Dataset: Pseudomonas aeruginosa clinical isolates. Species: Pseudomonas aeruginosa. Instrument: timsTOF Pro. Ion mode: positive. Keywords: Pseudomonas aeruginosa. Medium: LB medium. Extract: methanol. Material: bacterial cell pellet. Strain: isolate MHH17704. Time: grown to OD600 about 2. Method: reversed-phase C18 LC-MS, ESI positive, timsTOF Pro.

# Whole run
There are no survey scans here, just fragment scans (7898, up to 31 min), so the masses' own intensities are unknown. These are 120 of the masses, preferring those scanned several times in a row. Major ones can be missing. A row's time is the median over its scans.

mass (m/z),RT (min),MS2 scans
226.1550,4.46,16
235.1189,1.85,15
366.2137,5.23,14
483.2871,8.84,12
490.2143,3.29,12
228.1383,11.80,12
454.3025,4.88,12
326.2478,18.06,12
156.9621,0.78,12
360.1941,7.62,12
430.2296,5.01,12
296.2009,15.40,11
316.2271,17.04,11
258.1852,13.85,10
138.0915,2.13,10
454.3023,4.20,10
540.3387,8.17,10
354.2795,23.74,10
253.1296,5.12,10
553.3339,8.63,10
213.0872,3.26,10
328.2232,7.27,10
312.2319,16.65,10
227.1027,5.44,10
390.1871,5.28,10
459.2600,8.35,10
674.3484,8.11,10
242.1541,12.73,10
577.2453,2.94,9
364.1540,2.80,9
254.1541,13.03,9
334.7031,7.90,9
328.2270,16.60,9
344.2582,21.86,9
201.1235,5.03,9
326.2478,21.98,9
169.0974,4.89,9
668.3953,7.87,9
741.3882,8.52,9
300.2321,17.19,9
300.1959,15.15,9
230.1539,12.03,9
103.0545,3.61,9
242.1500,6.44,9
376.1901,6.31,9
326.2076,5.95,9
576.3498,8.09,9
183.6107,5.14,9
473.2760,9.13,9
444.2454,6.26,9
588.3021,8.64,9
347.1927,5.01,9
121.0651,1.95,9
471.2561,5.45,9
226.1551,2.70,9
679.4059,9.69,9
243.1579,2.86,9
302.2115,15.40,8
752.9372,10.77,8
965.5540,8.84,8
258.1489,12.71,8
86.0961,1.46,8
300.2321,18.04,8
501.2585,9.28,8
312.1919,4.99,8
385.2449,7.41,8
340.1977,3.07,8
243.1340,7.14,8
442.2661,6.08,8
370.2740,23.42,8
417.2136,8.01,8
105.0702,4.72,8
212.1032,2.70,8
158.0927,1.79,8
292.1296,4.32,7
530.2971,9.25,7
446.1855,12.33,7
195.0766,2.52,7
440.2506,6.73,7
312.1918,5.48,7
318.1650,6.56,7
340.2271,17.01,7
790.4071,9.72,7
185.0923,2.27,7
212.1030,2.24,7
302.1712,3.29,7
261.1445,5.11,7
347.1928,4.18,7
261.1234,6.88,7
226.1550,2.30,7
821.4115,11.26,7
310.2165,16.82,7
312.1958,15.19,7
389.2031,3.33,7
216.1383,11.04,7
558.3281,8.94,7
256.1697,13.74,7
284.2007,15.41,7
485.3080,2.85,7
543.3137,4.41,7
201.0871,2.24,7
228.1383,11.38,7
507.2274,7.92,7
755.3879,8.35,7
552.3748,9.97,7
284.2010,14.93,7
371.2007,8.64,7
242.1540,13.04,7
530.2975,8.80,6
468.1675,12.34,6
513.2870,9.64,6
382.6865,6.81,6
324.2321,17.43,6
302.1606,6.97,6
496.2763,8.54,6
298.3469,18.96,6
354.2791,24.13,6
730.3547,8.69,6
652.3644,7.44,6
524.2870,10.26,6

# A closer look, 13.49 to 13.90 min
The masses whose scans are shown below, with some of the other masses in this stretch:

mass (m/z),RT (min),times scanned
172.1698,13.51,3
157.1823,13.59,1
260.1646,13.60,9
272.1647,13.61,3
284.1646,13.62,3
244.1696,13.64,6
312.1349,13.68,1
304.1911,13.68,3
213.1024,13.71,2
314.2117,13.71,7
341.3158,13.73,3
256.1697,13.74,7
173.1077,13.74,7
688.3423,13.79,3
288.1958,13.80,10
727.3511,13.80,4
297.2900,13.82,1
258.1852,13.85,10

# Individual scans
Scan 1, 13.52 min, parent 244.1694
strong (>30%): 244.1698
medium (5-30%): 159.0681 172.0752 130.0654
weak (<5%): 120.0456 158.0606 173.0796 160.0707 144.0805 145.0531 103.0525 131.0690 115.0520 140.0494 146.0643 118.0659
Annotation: Best structure, with high confidence: HHQ, CCCCCCCc1cc(=O)c2ccccc2[nH]1 (C16H21NO, [M+H]+). Likely class: Quinolines and derivatives.
Ranked candidates for C16H21NO [M+H]+:
- HHQ, CCCCCCCc1cc(=O)c2ccccc2[nH]1, p=0.95
- none of these, p=0.05
Assigned peaks:
- 120.0456 C7H6NO+
- 130.0654 C9H8N+
- 144.0805 C10H10N+
- 158.0606 C10H8NO+
- 159.0681 C10H9NO+•
- 172.0752 C11H10NO+
- 244.1698 precursor

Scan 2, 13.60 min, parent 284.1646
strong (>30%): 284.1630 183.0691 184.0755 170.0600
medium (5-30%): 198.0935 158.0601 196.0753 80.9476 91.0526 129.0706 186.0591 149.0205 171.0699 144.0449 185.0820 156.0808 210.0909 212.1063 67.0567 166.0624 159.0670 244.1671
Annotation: By mass alone: 156.0808 C11H10N+, 129.0706 C10H9+. No formula scored well. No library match.

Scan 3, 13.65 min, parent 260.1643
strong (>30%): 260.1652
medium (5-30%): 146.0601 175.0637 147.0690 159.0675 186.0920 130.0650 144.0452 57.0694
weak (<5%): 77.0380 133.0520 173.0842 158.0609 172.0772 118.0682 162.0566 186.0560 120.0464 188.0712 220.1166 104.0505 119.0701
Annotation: Ion C16H22NO2+, likely [M+H]+ of C16H21NO2; structure open.
Assigned peaks:
- 57.0694 C4H9+
- 77.0380 C6H5+
- 104.0505 C7H6N+
- 130.0650 C9H8N+
- 133.0520 C8H7NO+•
- 144.0452 C9H6NO+
- 146.0601 C9H8NO+
- 147.0690 C9H9NO+•
- 158.0609 C10H8NO+
- 159.0675 C10H9NO+•
- 173.0842 C11H11NO+•
- 175.0637 C10H9NO2+•
- 186.0920 C12H12NO+
- 188.0712 C11H10NO2+
- 260.1652 precursor

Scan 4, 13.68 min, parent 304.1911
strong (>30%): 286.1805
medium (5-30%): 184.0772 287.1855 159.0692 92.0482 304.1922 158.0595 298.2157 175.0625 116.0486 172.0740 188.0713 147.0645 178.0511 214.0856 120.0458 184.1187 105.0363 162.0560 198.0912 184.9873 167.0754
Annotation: Ion formula probably C18H26NO3+.
Assigned peaks:
- 158.0595 C10H8NO+
- 162.0560 C9H8NO2+
- 175.0625 C10H9NO2+•
- 178.0511 C9H8NO3+
- 188.0713 C11H10NO2+
- 286.1805 C18H24NO2+
- 304.1922 precursor

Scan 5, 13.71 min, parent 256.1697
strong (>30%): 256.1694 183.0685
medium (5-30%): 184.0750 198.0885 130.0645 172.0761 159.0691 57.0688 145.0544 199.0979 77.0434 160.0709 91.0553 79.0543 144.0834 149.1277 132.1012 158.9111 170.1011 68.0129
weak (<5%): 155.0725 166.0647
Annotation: By mass alone: 79.0543 C6H7+, 68.0129 C3H2NO+. No formula scored well. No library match.

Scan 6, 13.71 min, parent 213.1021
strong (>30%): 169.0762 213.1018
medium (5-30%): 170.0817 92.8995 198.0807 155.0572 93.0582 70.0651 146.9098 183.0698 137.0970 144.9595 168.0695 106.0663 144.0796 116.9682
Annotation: [M+H]+ of C13H12N2O; best candidate, uncertain: Harmine, COc1ccc2c(c1)[nH]c1c(C)nccc12. A better scan would help confirm this.
Ranked candidates for C13H12N2O [M+H]+:
- Harmine, COc1ccc2c(c1)[nH]c1c(C)nccc12, p=0.63
- 4-Methoxy-1-methyl-9h-pyrido[3,4-b]indole, COc1cnc(C)c2[nH]c3ccccc3c12, p=0.11
- 6-Methoxyharman, COc1ccc2[nH]c3c(C)nccc3c2c1, p=0.07
- none of these, p=0.19
Assigned peaks:
- 70.0651 C4H8N+
- 93.0582 C6H7N+•
- 106.0663 C7H8N+
- 169.0762 C11H9N2+
- 213.1018 precursor

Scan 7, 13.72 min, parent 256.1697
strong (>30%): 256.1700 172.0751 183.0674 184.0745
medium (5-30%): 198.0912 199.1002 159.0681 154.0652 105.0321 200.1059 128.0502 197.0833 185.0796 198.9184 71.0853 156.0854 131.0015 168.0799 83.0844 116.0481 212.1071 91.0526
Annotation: By mass alone: 128.0502 C9H6N+, 71.0853 C5H11+. No formula scored well. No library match.

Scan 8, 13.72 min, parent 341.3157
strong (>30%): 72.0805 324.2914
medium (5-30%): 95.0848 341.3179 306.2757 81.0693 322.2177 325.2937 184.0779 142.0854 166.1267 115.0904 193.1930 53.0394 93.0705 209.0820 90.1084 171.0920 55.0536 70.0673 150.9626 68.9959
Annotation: Ion formula probably C20H41N2O2+.

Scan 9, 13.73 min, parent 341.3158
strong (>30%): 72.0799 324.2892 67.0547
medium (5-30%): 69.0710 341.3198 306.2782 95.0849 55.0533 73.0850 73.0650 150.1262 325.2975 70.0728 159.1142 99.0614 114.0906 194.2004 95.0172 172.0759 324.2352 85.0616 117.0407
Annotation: Ion C20H41N2O2+, likely [M+H]+ of C20H40N2O2; structure open.
Ranked candidates for C20H40N2O2 [M+H]+:
- CCCCCCCCC(=O)CCCCCCC(=O)NCCCCN (in silico), p=0.08
- none of these, p=0.92
Assigned peaks:
- 67.0547 C5H7+
- 72.0799 C4H10N+
- 73.0650 C4H9O+
- 95.0849 C7H11+
- 114.0906 C6H12NO+
- 324.2892 C20H38NO2+
- 341.3198 precursor

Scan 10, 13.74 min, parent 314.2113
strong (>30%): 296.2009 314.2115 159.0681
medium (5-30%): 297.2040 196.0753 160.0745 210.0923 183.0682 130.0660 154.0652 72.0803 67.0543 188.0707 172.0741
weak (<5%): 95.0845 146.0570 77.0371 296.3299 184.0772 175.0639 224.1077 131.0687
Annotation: Ion C20H28NO2+, likely [M+H]+ of C20H27NO2; structure open. Likely class: Quinolines and derivatives.
Assigned peaks:
- 67.0543 C5H7+
- 72.0803 C4H10N+
- 130.0660 C9H8N+
- 154.0652 C11H8N+
- 159.0681 C10H9NO+•
- 183.0682 C12H9NO+•
- 188.0707 C11H10NO2+
- 296.2009 C20H26NO+
- 314.2115 precursor

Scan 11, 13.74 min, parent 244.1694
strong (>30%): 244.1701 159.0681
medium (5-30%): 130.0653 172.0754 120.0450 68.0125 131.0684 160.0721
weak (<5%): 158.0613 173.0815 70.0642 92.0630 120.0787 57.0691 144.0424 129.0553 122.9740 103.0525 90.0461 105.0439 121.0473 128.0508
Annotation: Ion C16H22NO+, likely [M+H]+ of C16H21NO; structure open. A better scan would help confirm this.
Assigned peaks:
- 57.0691 C4H9+
- 68.0125 C3H2NO+
- 70.0642 C4H8N+
- 120.0450 C7H6NO+
- 130.0653 C9H8N+
- 159.0681 C10H9NO+•
- 172.0754 C11H10NO+
- 244.1701 precursor

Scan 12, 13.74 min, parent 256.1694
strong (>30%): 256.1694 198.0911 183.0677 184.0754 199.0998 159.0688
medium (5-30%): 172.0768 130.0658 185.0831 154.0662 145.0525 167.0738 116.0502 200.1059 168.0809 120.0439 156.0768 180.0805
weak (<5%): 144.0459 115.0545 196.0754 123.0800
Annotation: Formula candidates: C17H22NO+, score 0.91. The first would be C17H21NO as [M+H]+. Assuming C17H22NO+: peaks explained: 198.0911 C13H12NO+, 184.0754 C12H10NO+, 172.0768 C11H10NO+, 168.0809 C12H10N+, 154.0662 C11H8N+, 130.0658 C9H8N+, 123.0800 C8H11O+, 120.0439 C7H6NO+, 116.0502 C8H6N+, 115.0545 C9H7+. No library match.

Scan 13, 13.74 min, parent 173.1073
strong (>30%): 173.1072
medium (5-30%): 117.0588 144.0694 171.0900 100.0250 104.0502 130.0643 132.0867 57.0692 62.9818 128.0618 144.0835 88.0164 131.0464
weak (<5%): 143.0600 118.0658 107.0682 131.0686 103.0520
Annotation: Ion formula probably C11H13N2+.

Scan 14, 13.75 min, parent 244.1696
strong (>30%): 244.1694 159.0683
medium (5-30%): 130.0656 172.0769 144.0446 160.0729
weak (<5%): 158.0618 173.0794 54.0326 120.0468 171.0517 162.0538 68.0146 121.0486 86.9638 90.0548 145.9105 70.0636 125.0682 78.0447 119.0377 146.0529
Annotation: Ion C16H22NO+, likely [M+H]+ of C16H21NO; structure open. A better scan would help confirm this.
Assigned peaks:
- 130.0656 C9H8N+
- 144.0446 C9H6NO+
- 159.0683 C10H9NO+•
- 172.0769 C11H10NO+
- 244.1694 precursor

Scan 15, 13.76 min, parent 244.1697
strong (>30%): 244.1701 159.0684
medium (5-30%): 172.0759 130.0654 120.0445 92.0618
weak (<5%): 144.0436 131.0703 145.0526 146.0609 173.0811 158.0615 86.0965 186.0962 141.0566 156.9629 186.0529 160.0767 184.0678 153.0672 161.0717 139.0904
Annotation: [M+H]+ of C16H21NO, probably HHQ, CCCCCCCc1cc(=O)c2ccccc2[nH]1.
Ranked candidates for C16H21NO [M+H]+:
- HHQ, CCCCCCCc1cc(=O)c2ccccc2[nH]1, p=0.84
- none of these, p=0.16
Assigned peaks:
- 86.0965 C5H12N+
- 92.0618 C7H8+•
- 120.0445 C7H6NO+
- 130.0654 C9H8N+
- 144.0436 C9H6NO+
- 145.0526 C9H7NO+•
- 146.0609 C9H8NO+
- 159.0684 C10H9NO+•
- 160.0767 C10H10NO+
- 172.0759 C11H10NO+
- 244.1701 precursor

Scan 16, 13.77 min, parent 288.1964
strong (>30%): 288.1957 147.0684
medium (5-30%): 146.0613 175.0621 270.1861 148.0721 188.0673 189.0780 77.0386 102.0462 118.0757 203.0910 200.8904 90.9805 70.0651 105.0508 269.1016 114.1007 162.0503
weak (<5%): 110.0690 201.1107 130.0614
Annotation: Ion formula probably C18H26NO2+.
Assigned peaks:
- 70.0651 C4H8N+
- 77.0386 C6H5+
- 102.0462 C8H6+•
- 147.0684 C9H9NO+•
- 175.0621 C10H9NO2+•
- 189.0780 C11H11NO2+•
- 270.1861 C18H24NO+
- 288.1957 precursor

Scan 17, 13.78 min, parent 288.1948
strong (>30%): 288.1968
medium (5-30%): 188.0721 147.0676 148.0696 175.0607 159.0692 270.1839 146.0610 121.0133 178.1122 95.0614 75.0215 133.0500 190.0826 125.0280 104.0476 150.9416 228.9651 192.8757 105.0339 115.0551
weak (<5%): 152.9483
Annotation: Ion formula probably C18H26NO2+.

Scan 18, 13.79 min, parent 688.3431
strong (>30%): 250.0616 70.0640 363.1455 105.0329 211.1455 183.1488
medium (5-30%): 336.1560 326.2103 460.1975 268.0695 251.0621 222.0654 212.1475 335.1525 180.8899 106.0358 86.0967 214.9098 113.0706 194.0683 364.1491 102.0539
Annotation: By mass alone: 113.0706 C5H9N2O+, 86.0967 C5H12N+. No formula scored well. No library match.

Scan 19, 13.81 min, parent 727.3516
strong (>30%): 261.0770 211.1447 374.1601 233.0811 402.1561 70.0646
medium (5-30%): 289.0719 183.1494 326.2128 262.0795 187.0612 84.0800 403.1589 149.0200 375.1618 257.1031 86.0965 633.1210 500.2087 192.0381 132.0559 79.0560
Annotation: By mass alone: 132.0559 C7H6N3+, 86.0965 C5H12N+, 70.0646 C4H8N+. No formula scored well. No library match.

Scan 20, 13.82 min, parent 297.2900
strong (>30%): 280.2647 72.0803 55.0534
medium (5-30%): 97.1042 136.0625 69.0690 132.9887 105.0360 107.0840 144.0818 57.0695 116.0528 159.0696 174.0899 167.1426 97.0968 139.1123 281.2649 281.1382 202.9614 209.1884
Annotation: Ion C18H37N2O+, likely [M+H]+ of C18H36N2O; structure open.
Assigned peaks:
- 55.0534 C4H7+
- 57.0695 C4H9+
- 69.0690 C5H9+
- 72.0803 C4H10N+
- 139.1123 C9H15O+
- 167.1426 C11H19O+
- 280.2647 C18H34NO+

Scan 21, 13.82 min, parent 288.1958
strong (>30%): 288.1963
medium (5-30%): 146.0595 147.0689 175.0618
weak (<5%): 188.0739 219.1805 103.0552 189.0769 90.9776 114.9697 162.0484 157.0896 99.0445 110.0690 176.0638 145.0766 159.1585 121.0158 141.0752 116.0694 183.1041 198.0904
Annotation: Composition C18H26NO2+; not identified further.

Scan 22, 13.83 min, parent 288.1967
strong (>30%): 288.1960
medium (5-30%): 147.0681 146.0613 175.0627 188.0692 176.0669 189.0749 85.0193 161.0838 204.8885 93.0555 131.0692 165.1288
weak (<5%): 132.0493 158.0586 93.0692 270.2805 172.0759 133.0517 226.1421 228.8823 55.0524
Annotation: Ion formula probably C18H26NO2+.

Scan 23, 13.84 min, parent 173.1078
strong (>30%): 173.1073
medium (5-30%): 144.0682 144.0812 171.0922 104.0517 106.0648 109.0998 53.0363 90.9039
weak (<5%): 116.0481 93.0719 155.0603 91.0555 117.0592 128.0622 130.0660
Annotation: Ion formula probably C11H13N2+.

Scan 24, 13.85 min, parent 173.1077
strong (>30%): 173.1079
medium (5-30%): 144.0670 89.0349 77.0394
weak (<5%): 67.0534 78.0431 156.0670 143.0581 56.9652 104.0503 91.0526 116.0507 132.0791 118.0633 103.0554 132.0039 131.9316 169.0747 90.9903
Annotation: Ion formula probably C11H13N2+. A better scan would help confirm this.

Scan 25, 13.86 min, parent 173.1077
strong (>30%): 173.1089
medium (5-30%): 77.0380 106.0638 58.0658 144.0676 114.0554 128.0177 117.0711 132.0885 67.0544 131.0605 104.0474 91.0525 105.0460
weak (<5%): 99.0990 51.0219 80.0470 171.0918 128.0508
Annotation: Composition C11H13N2+; not identified further. A better scan would help confirm this.

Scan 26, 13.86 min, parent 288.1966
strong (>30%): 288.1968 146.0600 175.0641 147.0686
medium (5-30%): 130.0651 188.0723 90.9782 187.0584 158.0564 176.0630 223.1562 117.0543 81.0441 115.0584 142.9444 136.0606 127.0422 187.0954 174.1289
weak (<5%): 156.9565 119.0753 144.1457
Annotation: Composition C18H26NO2+; not identified further. A better scan would help confirm this.

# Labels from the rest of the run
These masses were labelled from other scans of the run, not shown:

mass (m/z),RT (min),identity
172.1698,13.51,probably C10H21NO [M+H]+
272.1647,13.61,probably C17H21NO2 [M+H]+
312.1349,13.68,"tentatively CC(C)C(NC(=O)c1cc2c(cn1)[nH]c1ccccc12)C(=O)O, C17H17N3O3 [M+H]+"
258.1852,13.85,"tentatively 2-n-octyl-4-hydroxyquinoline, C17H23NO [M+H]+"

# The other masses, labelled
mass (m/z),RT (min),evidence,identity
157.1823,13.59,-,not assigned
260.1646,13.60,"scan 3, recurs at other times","probably C16H21NO2 [M+H]+ (perhaps background, or a peak's tail)"
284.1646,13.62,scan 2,not assigned
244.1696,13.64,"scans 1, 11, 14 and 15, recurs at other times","HHQ, C16H21NO [M+H]+ (perhaps background, or a peak's tail)"
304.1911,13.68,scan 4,tentatively C18H26NO3+
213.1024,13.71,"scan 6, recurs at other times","tentatively Harmine, C13H12N2O [M+H]+ (perhaps background, or a peak's tail)"
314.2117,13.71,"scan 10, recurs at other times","probably C20H27NO2 [M+H]+ (perhaps background, or a peak's tail)"
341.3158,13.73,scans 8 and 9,probably C20H40N2O2 [M+H]+
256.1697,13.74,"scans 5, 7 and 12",not assigned
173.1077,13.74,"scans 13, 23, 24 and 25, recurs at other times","tentatively C11H13N2+ (perhaps background, or a peak's tail)"
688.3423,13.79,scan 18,not assigned
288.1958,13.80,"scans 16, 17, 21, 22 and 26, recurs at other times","tentatively C18H26NO2+ (perhaps background, or a peak's tail)"
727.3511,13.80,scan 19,not assigned
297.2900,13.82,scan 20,probably C18H36N2O [M+H]+